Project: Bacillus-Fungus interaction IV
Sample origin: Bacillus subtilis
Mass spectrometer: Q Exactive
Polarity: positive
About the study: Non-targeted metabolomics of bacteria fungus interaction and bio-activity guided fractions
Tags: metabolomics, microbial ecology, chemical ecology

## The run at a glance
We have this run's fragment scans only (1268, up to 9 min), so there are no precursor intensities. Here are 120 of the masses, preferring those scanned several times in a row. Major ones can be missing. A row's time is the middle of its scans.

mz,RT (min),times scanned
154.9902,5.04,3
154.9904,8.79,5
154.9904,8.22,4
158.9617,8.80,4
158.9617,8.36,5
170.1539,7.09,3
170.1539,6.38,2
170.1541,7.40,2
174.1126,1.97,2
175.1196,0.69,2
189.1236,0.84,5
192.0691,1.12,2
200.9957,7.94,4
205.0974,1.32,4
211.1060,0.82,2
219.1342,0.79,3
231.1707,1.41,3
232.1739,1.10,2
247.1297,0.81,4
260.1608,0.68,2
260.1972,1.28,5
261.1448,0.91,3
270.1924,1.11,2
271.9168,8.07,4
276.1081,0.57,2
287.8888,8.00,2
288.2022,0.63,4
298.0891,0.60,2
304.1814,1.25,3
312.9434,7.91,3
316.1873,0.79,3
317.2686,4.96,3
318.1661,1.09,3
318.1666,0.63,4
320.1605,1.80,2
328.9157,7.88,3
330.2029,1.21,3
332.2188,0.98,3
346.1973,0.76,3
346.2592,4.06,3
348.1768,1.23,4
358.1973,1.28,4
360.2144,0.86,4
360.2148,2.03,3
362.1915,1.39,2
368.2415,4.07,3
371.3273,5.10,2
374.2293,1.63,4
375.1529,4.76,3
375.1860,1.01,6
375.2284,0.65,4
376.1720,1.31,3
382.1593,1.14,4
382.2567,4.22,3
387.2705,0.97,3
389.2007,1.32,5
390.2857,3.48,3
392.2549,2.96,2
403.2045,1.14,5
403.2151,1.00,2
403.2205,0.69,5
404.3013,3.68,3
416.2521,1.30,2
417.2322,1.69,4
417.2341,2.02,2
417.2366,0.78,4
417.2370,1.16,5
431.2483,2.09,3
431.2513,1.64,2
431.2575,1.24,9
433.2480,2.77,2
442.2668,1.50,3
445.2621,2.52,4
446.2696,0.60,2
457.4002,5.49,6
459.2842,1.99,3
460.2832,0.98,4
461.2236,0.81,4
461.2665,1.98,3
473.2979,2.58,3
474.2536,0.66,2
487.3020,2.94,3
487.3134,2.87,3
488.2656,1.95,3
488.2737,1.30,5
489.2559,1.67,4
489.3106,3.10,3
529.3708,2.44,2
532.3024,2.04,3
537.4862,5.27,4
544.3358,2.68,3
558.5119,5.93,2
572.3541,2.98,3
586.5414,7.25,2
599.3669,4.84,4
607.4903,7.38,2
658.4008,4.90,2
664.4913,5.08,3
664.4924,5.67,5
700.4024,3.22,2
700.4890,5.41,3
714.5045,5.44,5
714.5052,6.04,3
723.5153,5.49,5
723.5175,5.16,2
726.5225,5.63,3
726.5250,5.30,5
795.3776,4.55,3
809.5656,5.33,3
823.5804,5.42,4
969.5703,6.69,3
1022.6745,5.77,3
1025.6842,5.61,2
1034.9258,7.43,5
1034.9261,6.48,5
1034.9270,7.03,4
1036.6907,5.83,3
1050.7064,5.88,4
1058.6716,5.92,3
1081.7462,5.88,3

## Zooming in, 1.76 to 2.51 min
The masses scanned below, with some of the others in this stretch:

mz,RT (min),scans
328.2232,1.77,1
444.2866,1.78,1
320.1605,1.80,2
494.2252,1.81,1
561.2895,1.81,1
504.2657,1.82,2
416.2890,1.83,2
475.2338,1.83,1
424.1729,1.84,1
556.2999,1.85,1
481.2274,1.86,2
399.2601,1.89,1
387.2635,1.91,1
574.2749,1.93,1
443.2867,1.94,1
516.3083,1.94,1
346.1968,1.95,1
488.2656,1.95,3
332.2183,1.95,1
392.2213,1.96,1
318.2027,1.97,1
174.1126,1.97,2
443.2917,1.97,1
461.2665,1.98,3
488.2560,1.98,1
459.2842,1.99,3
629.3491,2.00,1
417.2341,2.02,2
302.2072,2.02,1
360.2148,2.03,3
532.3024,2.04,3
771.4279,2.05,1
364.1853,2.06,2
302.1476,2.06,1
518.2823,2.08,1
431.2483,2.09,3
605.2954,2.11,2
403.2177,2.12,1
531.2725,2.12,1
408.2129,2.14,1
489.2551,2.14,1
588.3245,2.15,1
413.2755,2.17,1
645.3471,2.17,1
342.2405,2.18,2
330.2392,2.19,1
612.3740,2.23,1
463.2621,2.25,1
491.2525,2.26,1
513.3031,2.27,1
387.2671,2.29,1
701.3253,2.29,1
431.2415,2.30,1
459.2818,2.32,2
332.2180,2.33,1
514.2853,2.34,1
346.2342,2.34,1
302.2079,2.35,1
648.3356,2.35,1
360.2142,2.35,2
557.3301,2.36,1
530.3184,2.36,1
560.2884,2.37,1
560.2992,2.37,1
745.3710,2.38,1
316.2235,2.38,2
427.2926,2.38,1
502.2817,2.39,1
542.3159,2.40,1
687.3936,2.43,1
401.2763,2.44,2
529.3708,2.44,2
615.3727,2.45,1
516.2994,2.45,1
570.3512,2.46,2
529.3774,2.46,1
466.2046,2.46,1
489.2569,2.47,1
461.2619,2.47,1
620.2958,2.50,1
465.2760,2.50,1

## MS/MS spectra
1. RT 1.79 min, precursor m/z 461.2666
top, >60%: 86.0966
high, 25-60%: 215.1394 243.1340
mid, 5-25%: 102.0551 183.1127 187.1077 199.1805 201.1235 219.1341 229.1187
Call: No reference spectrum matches. Ranked ion formulas (unconfirmed): C25H37N2O6+ 0.24. By mass alone: 102.0551 C4H8NO2+, 86.0966 C5H12N+.

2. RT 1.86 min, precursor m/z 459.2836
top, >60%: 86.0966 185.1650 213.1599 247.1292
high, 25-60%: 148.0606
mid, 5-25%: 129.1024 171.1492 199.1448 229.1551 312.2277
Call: C21H39N4O7+; most likely C21H38N4O7 as [M+H]+. No structure assigned. Likely class: Polypeptides.
Annotated peaks:
m/z 86.0966 C5H12N+
m/z 129.1024 C6H13N2O+
m/z 148.0606 C5H10NO4+
m/z 171.1492 C9H19N2O+
m/z 185.1650 C10H21N2O+
m/z 199.1448 C10H19N2O2+
m/z 213.1599 C11H21N2O2+
m/z 229.1551 C11H21N2O3+
m/z 247.1292 C10H19N2O5+
m/z 312.2277 C16H30N3O3+

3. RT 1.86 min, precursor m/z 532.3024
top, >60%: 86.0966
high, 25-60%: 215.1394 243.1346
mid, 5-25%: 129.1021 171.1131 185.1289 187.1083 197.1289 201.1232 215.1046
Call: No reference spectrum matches. Ranked ion formulas (unconfirmed): C28H42N3O7+ 0.49. By mass alone: 171.1131 C8H15N2O2+, 86.0966 C5H12N+.

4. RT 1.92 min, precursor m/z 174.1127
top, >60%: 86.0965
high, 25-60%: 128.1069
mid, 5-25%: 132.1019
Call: Tentatively N-acetyl-l-leucine, CC(=O)NC(CC(C)C)C(=O)O or a related isomer (C8H15NO3, [M+H]+). Likely class: Carboxylic acids and derivatives.
Annotated peaks:
m/z 86.0965 C5H12N+
m/z 128.1069 C7H14NO+
m/z 132.1019 C6H14NO2+

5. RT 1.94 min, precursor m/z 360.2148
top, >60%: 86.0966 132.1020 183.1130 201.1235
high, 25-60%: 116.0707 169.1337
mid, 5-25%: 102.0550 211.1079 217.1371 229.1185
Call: Tentatively Glu-Val-Ile, CCC(C)C(NC(=O)C(NC(=O)C(N)CCC(=O)O)C(C)C)C(=O)O or a related isomer (C16H29N3O6, [M+H]+).
Annotated peaks:
m/z 86.0966 C5H12N+
m/z 102.0550 C4H8NO2+
m/z 116.0707 C5H10NO2+
m/z 132.1020 C6H14NO2+
m/z 169.1337 C9H17N2O+
m/z 183.1130 C9H15N2O2+
m/z 201.1235 C9H17N2O3+
m/z 211.1079 C10H15N2O3+
m/z 229.1185 C10H17N2O4+
Candidates for C16H29N3O6 [M+H]+, with the chance of each:
Glu-Val-Ile, CCC(C)C(NC(=O)C(NC(=O)C(N)CCC(=O)O)C(C)C)C(=O)O 0.25
Glu-Val-Leu, CC(C)CC(NC(=O)C(NC(=O)C(N)CCC(=O)O)C(C)C)C(=O)O 0.13
other 0.62

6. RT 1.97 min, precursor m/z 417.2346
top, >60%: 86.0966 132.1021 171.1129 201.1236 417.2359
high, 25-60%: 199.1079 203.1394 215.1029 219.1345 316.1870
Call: C18H33N4O7+; most likely C18H32N4O7 as [M+H]+. No structure assigned.
Annotated peaks:
m/z 86.0966 C5H12N+
m/z 132.1021 C6H14NO2+
m/z 171.1129 C8H15N2O2+
m/z 199.1079 C9H15N2O3+
m/z 201.1236 C9H17N2O3+
m/z 203.1394 C9H19N2O3+
m/z 215.1029 C9H15N2O4+
m/z 219.1345 C9H19N2O4+
m/z 316.1870 C14H26N3O5+
m/z 417.2359 precursor

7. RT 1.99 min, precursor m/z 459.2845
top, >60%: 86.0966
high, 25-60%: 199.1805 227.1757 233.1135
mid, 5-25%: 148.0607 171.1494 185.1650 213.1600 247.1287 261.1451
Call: C21H39N4O7+; most likely C21H38N4O7 as [M+H]+. No structure assigned.
Annotated peaks:
m/z 86.0966 C5H12N+
m/z 148.0607 C5H10NO4+
m/z 171.1494 C9H19N2O+
m/z 185.1650 C10H21N2O+
m/z 199.1805 C11H23N2O+
m/z 213.1600 C11H21N2O2+
m/z 227.1757 C12H23N2O2+
m/z 233.1135 C9H17N2O5+
m/z 247.1287 C10H19N2O5+
m/z 261.1451 C11H21N2O5+

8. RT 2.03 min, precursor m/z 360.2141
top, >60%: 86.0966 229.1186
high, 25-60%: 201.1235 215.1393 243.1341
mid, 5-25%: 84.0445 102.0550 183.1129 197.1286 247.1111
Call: C16H30N3O6+; most likely C16H29N3O6 as [M+H]+. No structure assigned.
Annotated peaks:
m/z 84.0445 C4H6NO+
m/z 86.0966 C5H12N+
m/z 102.0550 C4H8NO2+
m/z 183.1129 C9H15N2O2+
m/z 197.1286 C10H17N2O2+
m/z 201.1235 C9H17N2O3+
m/z 215.1393 C10H19N2O3+
m/z 229.1186 C10H17N2O4+
m/z 243.1341 C11H19N2O4+

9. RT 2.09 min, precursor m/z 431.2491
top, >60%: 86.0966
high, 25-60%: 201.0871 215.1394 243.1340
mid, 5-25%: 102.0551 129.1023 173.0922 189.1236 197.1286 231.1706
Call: C19H35N4O7+; most likely C19H34N4O7 as [M+H]+. No structure assigned.
Annotated peaks:
m/z 86.0966 C5H12N+
m/z 102.0551 C4H8NO2+
m/z 129.1023 C6H13N2O+
m/z 173.0922 C7H13N2O3+
m/z 189.1236 C8H17N2O3+
m/z 197.1286 C10H17N2O2+
m/z 201.0871 C8H13N2O4+
m/z 215.1394 C10H19N2O3+
m/z 231.1706 C11H23N2O3+
m/z 243.1340 C11H19N2O4+

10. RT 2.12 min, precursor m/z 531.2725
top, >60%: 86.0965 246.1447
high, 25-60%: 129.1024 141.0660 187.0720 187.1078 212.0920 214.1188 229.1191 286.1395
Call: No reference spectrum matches. No formula scored well. By mass alone: 141.0660 C6H9N2O2+, 129.1024 C6H13N2O+, 86.0965 C5H12N+.

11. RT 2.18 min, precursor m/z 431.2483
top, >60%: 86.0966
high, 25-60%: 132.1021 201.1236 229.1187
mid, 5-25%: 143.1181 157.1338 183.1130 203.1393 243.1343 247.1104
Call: C19H35N4O7+; most likely C19H34N4O7 as [M+H]+. No structure assigned.
Annotated peaks:
m/z 86.0966 C5H12N+
m/z 132.1021 C6H14NO2+
m/z 143.1181 C7H15N2O+
m/z 157.1338 C8H17N2O+
m/z 183.1130 C9H15N2O2+
m/z 201.1236 C9H17N2O3+
m/z 203.1393 C9H19N2O3+
m/z 229.1187 C10H17N2O4+
m/z 243.1343 C11H19N2O4+

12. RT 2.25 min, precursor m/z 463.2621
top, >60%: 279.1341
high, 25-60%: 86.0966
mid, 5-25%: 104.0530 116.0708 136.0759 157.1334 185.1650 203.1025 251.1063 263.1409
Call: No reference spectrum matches. Ranked ion formulas (unconfirmed): C25H39N2O4S+ 0.38. By mass alone: 136.0759 C8H10NO+, 116.0708 C5H10NO2+, 86.0966 C5H12N+.

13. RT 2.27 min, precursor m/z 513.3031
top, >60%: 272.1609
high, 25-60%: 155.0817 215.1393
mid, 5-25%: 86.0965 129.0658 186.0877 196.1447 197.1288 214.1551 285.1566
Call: C23H41N6O7+; most likely C23H40N6O7 as [M+H]+. No structure assigned. Likely class: Polypeptides.
Annotated peaks:
m/z 86.0965 C5H12N+
m/z 129.0658 C5H9N2O2+
m/z 155.0817 C7H11N2O2+
m/z 186.0877 C7H12N3O3+
m/z 196.1447 C10H18N3O+
m/z 197.1288 C10H17N2O2+
m/z 214.1551 C10H20N3O2+
m/z 215.1393 C10H19N2O3+
m/z 272.1609 C12H22N3O4+
m/z 285.1566 C12H21N4O4+

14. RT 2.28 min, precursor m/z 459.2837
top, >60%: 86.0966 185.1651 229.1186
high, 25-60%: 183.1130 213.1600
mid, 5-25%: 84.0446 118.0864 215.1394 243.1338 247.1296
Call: C21H39N4O7+; most likely C21H38N4O7 as [M+H]+. No structure assigned.
Annotated peaks:
m/z 84.0446 C4H6NO+
m/z 86.0966 C5H12N+
m/z 118.0864 C5H12NO2+
m/z 183.1130 C9H15N2O2+
m/z 185.1651 C10H21N2O+
m/z 213.1600 C11H21N2O2+
m/z 215.1394 C10H19N2O3+
m/z 229.1186 C10H17N2O4+
m/z 243.1338 C11H19N2O4+
m/z 247.1296 C10H19N2O5+

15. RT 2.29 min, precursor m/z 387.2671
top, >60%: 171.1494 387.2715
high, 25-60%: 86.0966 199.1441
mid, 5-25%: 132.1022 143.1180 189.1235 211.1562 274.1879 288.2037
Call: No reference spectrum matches. Ranked ion formulas (unconfirmed): C20H39N2O3S+ 0.36. By mass alone: 171.1494 C9H19N2O+, 143.1180 C7H15N2O+, 132.1022 C6H14NO2+, 86.0966 C5H12N+.

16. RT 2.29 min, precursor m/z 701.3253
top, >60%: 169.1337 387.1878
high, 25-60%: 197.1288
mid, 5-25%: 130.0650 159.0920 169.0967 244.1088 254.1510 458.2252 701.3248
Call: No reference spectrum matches. No formula scored well. By mass alone: 169.1337 C9H17N2O+, 159.0920 C10H11N2+, 130.0650 C9H8N+.

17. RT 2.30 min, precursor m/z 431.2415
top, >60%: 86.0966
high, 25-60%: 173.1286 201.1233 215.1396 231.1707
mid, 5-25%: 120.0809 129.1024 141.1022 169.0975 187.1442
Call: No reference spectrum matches. No formula scored well. By mass alone: 173.1286 C8H17N2O2+, 169.0975 C8H13N2O2+, 129.1024 C6H13N2O+, 120.0809 C8H10N+, 86.0966 C5H12N+.

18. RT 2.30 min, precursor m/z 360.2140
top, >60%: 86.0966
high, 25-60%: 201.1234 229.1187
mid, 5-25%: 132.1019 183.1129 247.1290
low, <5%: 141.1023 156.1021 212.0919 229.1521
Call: C16H30N3O6+; most likely C16H29N3O6 as [M+H]+. No structure assigned.
Annotated peaks:
m/z 86.0966 C5H12N+
m/z 132.1019 C6H14NO2+
m/z 183.1129 C9H15N2O2+
m/z 201.1234 C9H17N2O3+
m/z 229.1187 C10H17N2O4+
m/z 247.1290 C10H19N2O5+
Candidates for C16H29N3O6 [M+H]+, with the chance of each:
Ile-Asp-Ile, CCC(C)C(N)C(=O)NC(CC(=O)O)C(=O)NC(C(=O)O)C(C)CC 0.13
Leu-Asp-Ile, CCC(C)C(NC(=O)C(CC(=O)O)NC(=O)C(N)CC(C)C)C(=O)O 0.08
Ile-Asp-Leu, CCC(C)C(N)C(=O)NC(CC(=O)O)C(=O)NC(CC(C)C)C(=O)O 0.06
Leu-Asp-Leu, CC(C)CC(N)C(=O)NC(CC(=O)O)C(=O)NC(CC(C)C)C(=O)O 0.06
other 0.67

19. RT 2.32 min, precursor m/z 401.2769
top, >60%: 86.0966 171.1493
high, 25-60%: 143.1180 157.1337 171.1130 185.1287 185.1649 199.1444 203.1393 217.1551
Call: C19H37N4O5+; most likely C19H36N4O5 as [M+H]+. No structure assigned.
Annotated peaks:
m/z 86.0966 C5H12N+
m/z 143.1180 C7H15N2O+
m/z 157.1337 C8H17N2O+
m/z 171.1130 C8H15N2O2+
m/z 171.1493 C9H19N2O+
m/z 185.1287 C9H17N2O2+
m/z 185.1649 C10H21N2O+
m/z 199.1444 C10H19N2O2+
m/z 203.1393 C9H19N2O3+
m/z 217.1551 C10H21N2O3+

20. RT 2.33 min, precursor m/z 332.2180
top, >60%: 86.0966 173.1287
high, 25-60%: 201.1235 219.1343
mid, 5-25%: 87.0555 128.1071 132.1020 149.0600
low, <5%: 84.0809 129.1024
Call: C15H30N3O5+; most likely C15H29N3O5 as [M+H]+. No structure assigned.
Annotated peaks:
m/z 86.0966 C5H12N+
m/z 87.0555 C3H7N2O+
m/z 128.1071 C7H14NO+
m/z 132.1020 C6H14NO2+
m/z 149.0600 C9H9O2+
m/z 173.1287 C8H17N2O2+
m/z 201.1235 C9H17N2O3+
m/z 219.1343 C9H19N2O4+
Candidates for C15H29N3O5 [M+H]+, with the chance of each:
Ile-Ser-Ile, CCC(C)C(N)C(=O)NC(CO)C(=O)NC(C(=O)O)C(C)CC 0.11
Leu-Ser-Leu, CC(C)CC(N)C(=O)NC(CO)C(=O)NC(CC(C)C)C(=O)O 0.06
Ile-Ser-Leu, CCC(C)C(N)C(=O)NC(CO)C(=O)NC(CC(C)C)C(=O)O 0.04
Leu-Ser-Ile, CCC(C)C(NC(=O)C(CO)NC(=O)C(N)CC(C)C)C(=O)O 0.04
other 0.75

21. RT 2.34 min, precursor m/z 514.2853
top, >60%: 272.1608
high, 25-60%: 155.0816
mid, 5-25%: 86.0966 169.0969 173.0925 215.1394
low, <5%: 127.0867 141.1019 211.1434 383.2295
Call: C23H40N5O8+; most likely C23H39N5O8 as [M+H]+. No structure assigned. A better scan would help confirm this.
Annotated peaks:
m/z 86.0966 C5H12N+
m/z 127.0867 C6H11N2O+
m/z 141.1019 C7H13N2O+
m/z 155.0816 C7H11N2O2+
m/z 169.0969 C8H13N2O2+
m/z 173.0925 C7H13N2O3+
m/z 215.1394 C10H19N2O3+
m/z 272.1608 C12H22N3O4+

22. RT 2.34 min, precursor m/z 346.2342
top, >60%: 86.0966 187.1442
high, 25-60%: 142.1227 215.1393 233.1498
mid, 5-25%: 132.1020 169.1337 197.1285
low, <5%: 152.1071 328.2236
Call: C16H32N3O5+; most likely C16H31N3O5 as [M+H]+. No structure assigned. Likely class: Polypeptides.
Annotated peaks:
m/z 86.0966 C5H12N+
m/z 132.1020 C6H14NO2+
m/z 142.1227 C8H16NO+
m/z 152.1071 C9H14NO+
m/z 169.1337 C9H17N2O+
m/z 187.1442 C9H19N2O2+
m/z 197.1285 C10H17N2O2+
m/z 215.1393 C10H19N2O3+
m/z 233.1498 C10H21N2O4+
Candidates for C16H31N3O5 [M+H]+, with the chance of each:
Thr-Ile-Ile, CCC(C)C(NC(=O)C(NC(=O)C(N)C(C)O)C(C)CC)C(=O)O 0.13
Thr-Ile-Leu, CCC(C)C(NC(=O)C(N)C(C)O)C(=O)NC(CC(C)C)C(=O)O 0.07
Thr-Leu-Ile, CCC(C)C(NC(=O)C(CC(C)C)NC(=O)C(N)C(C)O)C(=O)O 0.05
other 0.75

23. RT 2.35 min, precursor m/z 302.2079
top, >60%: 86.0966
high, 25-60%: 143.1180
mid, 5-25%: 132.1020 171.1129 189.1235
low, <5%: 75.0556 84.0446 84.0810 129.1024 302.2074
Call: C14H28N3O4+; most likely C14H27N3O4 as [M+H]+. No structure assigned.
Annotated peaks:
m/z 84.0810 C5H10N+
m/z 86.0966 C5H12N+
m/z 129.1024 C6H13N2O+
m/z 132.1020 C6H14NO2+
m/z 143.1180 C7H15N2O+
m/z 171.1129 C8H15N2O2+
m/z 189.1235 C8H17N2O3+
m/z 302.2074 precursor
Candidates for C14H27N3O4 [M+H]+, with the chance of each:
Gly-Ile-Ile, CCC(C)C(NC(=O)C(NC(=O)CN)C(C)CC)C(=O)O 0.17
Gly-Leu-Ile, CCC(C)C(NC(=O)C(CC(C)C)NC(=O)CN)C(=O)O 0.05
Gly-Ile-Leu, CCC(C)C(NC(=O)CN)C(=O)NC(CC(C)C)C(=O)O 0.04
other 0.74

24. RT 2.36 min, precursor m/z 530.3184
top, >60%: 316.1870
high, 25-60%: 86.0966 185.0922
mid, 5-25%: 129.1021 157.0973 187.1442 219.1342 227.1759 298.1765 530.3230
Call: Tentatively CCC(C)C(N)C(=O)NC(C(=O)N1CCCC1C(=O)NC(CO)C(=O)NC(CC(C)C)C(=O)O)C(C)O or a related isomer (C24H43N5O8, [M+H]+). Likely class: Polypeptides.
Annotated peaks:
m/z 86.0966 C5H12N+
m/z 129.1021 C6H13N2O+
m/z 157.0973 C7H13N2O2+
m/z 185.0922 C8H13N2O3+
m/z 187.1442 C9H19N2O2+
m/z 219.1342 C9H19N2O4+
m/z 227.1759 C12H23N2O2+
m/z 298.1765 C14H24N3O4+
m/z 316.1870 C14H26N3O5+
m/z 530.3230 precursor

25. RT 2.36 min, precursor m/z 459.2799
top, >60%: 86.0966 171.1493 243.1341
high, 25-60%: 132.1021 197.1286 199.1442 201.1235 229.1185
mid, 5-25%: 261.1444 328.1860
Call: C21H39N4O7+; most likely C21H38N4O7 as [M+H]+. No structure assigned. A better scan would help confirm this.
Annotated peaks:
m/z 86.0966 C5H12N+
m/z 132.1021 C6H14NO2+
m/z 171.1493 C9H19N2O+
m/z 197.1286 C10H17N2O2+
m/z 199.1442 C10H19N2O2+
m/z 201.1235 C9H17N2O3+
m/z 229.1185 C10H17N2O4+
m/z 243.1341 C11H19N2O4+
m/z 261.1444 C11H21N2O5+
m/z 328.1860 C15H26N3O5+

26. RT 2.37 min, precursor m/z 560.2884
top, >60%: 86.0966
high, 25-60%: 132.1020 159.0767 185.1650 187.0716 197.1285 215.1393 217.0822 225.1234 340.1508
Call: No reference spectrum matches. No formula scored well. By mass alone: 159.0767 C6H11N2O3+, 132.1020 C6H14NO2+, 86.0966 C5H12N+.

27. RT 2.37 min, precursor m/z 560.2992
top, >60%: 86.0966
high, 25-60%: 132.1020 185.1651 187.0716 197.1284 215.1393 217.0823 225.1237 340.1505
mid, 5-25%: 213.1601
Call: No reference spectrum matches. No formula scored well. By mass alone: 132.1020 C6H14NO2+, 86.0966 C5H12N+.

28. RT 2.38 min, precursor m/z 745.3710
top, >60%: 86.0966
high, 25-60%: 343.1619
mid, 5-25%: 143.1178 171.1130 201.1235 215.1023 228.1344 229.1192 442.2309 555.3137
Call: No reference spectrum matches. Ranked ion formulas (unconfirmed): C30H57N4O17+ 0.12. By mass alone: 171.1130 C8H15N2O2+, 86.0966 C5H12N+.

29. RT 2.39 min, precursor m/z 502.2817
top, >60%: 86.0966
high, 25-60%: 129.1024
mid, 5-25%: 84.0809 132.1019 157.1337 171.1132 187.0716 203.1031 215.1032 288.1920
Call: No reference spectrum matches. No formula scored well. By mass alone: 171.1132 C8H15N2O2+, 157.1337 C8H17N2O+, 129.1024 C6H13N2O+, 86.0966 C5H12N+, 84.0809 C5H10N+.

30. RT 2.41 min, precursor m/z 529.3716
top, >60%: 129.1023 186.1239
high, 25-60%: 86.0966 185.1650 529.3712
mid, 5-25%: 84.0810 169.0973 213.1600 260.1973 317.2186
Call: C25H49N6O6+; most likely C25H48N6O6 as [M+H]+. No structure assigned. Likely class: Carboxylic acids and derivatives.
Annotated peaks:
m/z 84.0810 C5H10N+
m/z 86.0966 C5H12N+
m/z 129.1023 C6H13N2O+
m/z 169.0973 C8H13N2O2+
m/z 185.1650 C10H21N2O+
m/z 186.1239 C8H16N3O2+
m/z 213.1600 C11H21N2O2+
m/z 260.1973 C12H26N3O3+
m/z 317.2186 C14H29N4O4+
m/z 529.3712 precursor

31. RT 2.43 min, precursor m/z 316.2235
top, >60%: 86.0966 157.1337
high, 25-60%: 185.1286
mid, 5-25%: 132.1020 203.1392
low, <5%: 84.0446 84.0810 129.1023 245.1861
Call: C15H30N3O4+; most likely C15H29N3O4 as [M+H]+. No structure assigned.
Annotated peaks:
m/z 86.0966 C5H12N+
m/z 132.1020 C6H14NO2+
m/z 157.1337 C8H17N2O+
m/z 185.1286 C9H17N2O2+
m/z 203.1392 C9H19N2O3+
Candidates for C15H29N3O4 [M+H]+, with the chance of each:
Ala-Ile-Ile, CCC(C)C(NC(=O)C(NC(=O)C(C)N)C(C)CC)C(=O)O 0.08
Ala-Ile-Leu, CCC(C)C(NC(=O)C(C)N)C(=O)NC(CC(C)C)C(=O)O 0.06
Ala-Leu-Ile, CCC(C)C(NC(=O)C(CC(C)C)NC(=O)C(C)N)C(=O)O 0.05
Ala-Leu-Leu, CC(C)CC(NC(=O)C(CC(C)C)NC(=O)C(C)N)C(=O)O 0.03
other 0.78

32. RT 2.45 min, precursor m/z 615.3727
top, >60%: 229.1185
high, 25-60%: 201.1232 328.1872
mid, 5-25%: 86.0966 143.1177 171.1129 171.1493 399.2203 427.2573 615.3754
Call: Best ion formula, uncertain: C28H51N6O9+.
Annotated peaks:
m/z 86.0966 C5H12N+
m/z 143.1177 C7H15N2O+
m/z 171.1129 C8H15N2O2+
m/z 171.1493 C9H19N2O+
m/z 201.1232 C9H17N2O3+
m/z 229.1185 C10H17N2O4+
m/z 328.1872 C15H26N3O5+
m/z 399.2203 C13H31N6O8+
m/z 615.3754 precursor

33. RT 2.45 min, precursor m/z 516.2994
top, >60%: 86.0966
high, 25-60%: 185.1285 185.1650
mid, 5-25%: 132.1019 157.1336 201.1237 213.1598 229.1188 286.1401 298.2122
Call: C23H42N5O8+; most likely C23H41N5O8 as [M+H]+. No structure assigned.
Annotated peaks:
m/z 86.0966 C5H12N+
m/z 132.1019 C6H14NO2+
m/z 157.1336 C8H17N2O+
m/z 185.1285 C9H17N2O2+
m/z 185.1650 C10H21N2O+
m/z 201.1237 C9H17N2O3+
m/z 213.1598 C11H21N2O2+
m/z 229.1188 C10H17N2O4+
m/z 286.1401 C12H20N3O5+
m/z 298.2122 C15H28N3O3+

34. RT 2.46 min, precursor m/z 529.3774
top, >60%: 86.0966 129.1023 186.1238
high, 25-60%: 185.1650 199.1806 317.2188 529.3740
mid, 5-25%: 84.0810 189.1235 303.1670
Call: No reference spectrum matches. No formula scored well. By mass alone: 129.1023 C6H13N2O+, 86.0966 C5H12N+, 84.0810 C5H10N+.

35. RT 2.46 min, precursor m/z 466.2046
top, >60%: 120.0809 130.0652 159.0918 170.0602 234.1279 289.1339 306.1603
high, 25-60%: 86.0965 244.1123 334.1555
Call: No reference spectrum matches. No formula scored well. By mass alone: 159.0918 C10H11N2+, 130.0652 C9H8N+, 120.0809 C8H10N+, 86.0965 C5H12N+.

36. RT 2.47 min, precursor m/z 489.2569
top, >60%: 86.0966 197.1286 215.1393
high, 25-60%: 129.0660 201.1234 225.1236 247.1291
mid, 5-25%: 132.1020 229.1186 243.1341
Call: C21H37N4O9+; most likely C21H36N4O9 as [M+H]+. No structure assigned. Likely class: Polypeptides.
Annotated peaks:
m/z 86.0966 C5H12N+
m/z 129.0660 C5H9N2O2+
m/z 132.1020 C6H14NO2+
m/z 197.1286 C10H17N2O2+
m/z 201.1234 C9H17N2O3+
m/z 215.1393 C10H19N2O3+
m/z 225.1236 C11H17N2O3+
m/z 229.1186 C10H17N2O4+
m/z 243.1341 C11H19N2O4+
m/z 247.1291 C10H19N2O5+

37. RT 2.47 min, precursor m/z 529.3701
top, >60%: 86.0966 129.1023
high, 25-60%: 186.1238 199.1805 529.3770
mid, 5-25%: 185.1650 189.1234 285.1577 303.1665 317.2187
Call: C25H49N6O6+; most likely C25H48N6O6 as [M+H]+. No structure assigned.
Annotated peaks:
m/z 86.0966 C5H12N+
m/z 129.1023 C6H13N2O+
m/z 185.1650 C10H21N2O+
m/z 186.1238 C8H16N3O2+
m/z 189.1234 C8H17N2O3+
m/z 199.1805 C11H23N2O+
m/z 303.1665 C12H23N4O5+
m/z 317.2187 C14H29N4O4+
m/z 529.3770 precursor

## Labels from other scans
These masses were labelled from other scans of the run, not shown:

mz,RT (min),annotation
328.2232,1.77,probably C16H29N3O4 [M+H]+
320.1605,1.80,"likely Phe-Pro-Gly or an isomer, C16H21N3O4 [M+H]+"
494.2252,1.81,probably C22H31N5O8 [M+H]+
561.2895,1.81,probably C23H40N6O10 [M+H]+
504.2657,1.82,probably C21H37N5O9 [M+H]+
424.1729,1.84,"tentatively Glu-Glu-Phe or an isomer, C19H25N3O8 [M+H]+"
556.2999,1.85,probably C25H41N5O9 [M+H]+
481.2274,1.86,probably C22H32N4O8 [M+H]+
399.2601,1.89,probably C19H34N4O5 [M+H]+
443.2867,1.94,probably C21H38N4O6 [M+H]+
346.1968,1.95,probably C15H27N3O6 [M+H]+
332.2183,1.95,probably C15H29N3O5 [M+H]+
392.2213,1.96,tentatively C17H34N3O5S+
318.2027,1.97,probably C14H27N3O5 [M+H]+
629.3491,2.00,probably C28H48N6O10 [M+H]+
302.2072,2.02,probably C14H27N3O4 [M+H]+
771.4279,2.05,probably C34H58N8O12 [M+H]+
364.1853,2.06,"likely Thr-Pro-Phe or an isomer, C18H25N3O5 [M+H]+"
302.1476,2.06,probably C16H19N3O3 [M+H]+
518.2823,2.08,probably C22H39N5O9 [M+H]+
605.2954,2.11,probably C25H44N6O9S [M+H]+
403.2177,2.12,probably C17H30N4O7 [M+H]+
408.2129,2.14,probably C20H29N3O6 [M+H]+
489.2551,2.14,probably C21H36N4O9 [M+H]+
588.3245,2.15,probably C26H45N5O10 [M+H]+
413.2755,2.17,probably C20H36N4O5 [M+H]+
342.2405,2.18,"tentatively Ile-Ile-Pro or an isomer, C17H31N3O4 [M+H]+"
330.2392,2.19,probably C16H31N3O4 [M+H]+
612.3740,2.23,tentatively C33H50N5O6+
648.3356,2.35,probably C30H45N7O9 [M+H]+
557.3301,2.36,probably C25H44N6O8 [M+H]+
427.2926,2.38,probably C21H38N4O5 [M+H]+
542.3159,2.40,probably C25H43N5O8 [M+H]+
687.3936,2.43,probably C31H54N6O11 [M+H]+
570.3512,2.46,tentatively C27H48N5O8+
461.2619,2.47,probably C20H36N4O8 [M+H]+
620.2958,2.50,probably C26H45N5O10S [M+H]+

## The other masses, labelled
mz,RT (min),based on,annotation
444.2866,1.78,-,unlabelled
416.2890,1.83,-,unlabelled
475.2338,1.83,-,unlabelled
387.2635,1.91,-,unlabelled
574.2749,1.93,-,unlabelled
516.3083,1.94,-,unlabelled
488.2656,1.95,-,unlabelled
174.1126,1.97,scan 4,"tentatively N-acetyl-l-leucine or an isomer, C8H15NO3 [M+H]+"
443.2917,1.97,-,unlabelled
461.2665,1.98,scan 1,unlabelled
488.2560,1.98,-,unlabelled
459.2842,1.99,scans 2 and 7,probably C21H38N4O7 [M+H]+
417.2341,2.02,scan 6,probably C18H32N4O7 [M+H]+
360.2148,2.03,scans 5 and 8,"tentatively Glu-Val-Ile or an isomer, C16H29N3O6 [M+H]+"
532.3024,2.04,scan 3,unlabelled
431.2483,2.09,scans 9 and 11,probably C19H34N4O7 [M+H]+
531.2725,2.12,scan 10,unlabelled
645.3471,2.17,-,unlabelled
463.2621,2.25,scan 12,unlabelled
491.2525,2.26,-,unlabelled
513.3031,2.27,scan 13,probably C23H40N6O7 [M+H]+
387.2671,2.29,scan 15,unlabelled
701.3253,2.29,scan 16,unlabelled
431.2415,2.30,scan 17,unlabelled
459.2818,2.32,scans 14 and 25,probably C21H38N4O7 [M+H]+
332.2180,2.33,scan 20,probably C15H29N3O5 [M+H]+
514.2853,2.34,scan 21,probably C23H39N5O8 [M+H]+
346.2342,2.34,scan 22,probably C16H31N3O5 [M+H]+
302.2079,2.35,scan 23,probably C14H27N3O4 [M+H]+
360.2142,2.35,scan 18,probably C16H29N3O6 [M+H]+
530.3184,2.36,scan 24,"tentatively CCC(C)C(N)C(=O)NC(C(=O)N1CCCC1C(=O)NC(CO)C(=O)NC(CC(C)C)C(=O)O)C(C)O or an isomer, C24H43N5O8 [M+H]+"
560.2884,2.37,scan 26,unlabelled
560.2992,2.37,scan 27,unlabelled
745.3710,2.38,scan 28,unlabelled
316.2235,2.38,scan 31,probably C15H29N3O4 [M+H]+
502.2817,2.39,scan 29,unlabelled
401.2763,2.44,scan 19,probably C19H36N4O5 [M+H]+
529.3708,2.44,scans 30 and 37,probably C25H48N6O6 [M+H]+
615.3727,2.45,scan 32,tentatively C28H51N6O9+
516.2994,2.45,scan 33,probably C23H41N5O8 [M+H]+
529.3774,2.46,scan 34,unlabelled
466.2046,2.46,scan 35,unlabelled
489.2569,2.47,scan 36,probably C21H36N4O9 [M+H]+
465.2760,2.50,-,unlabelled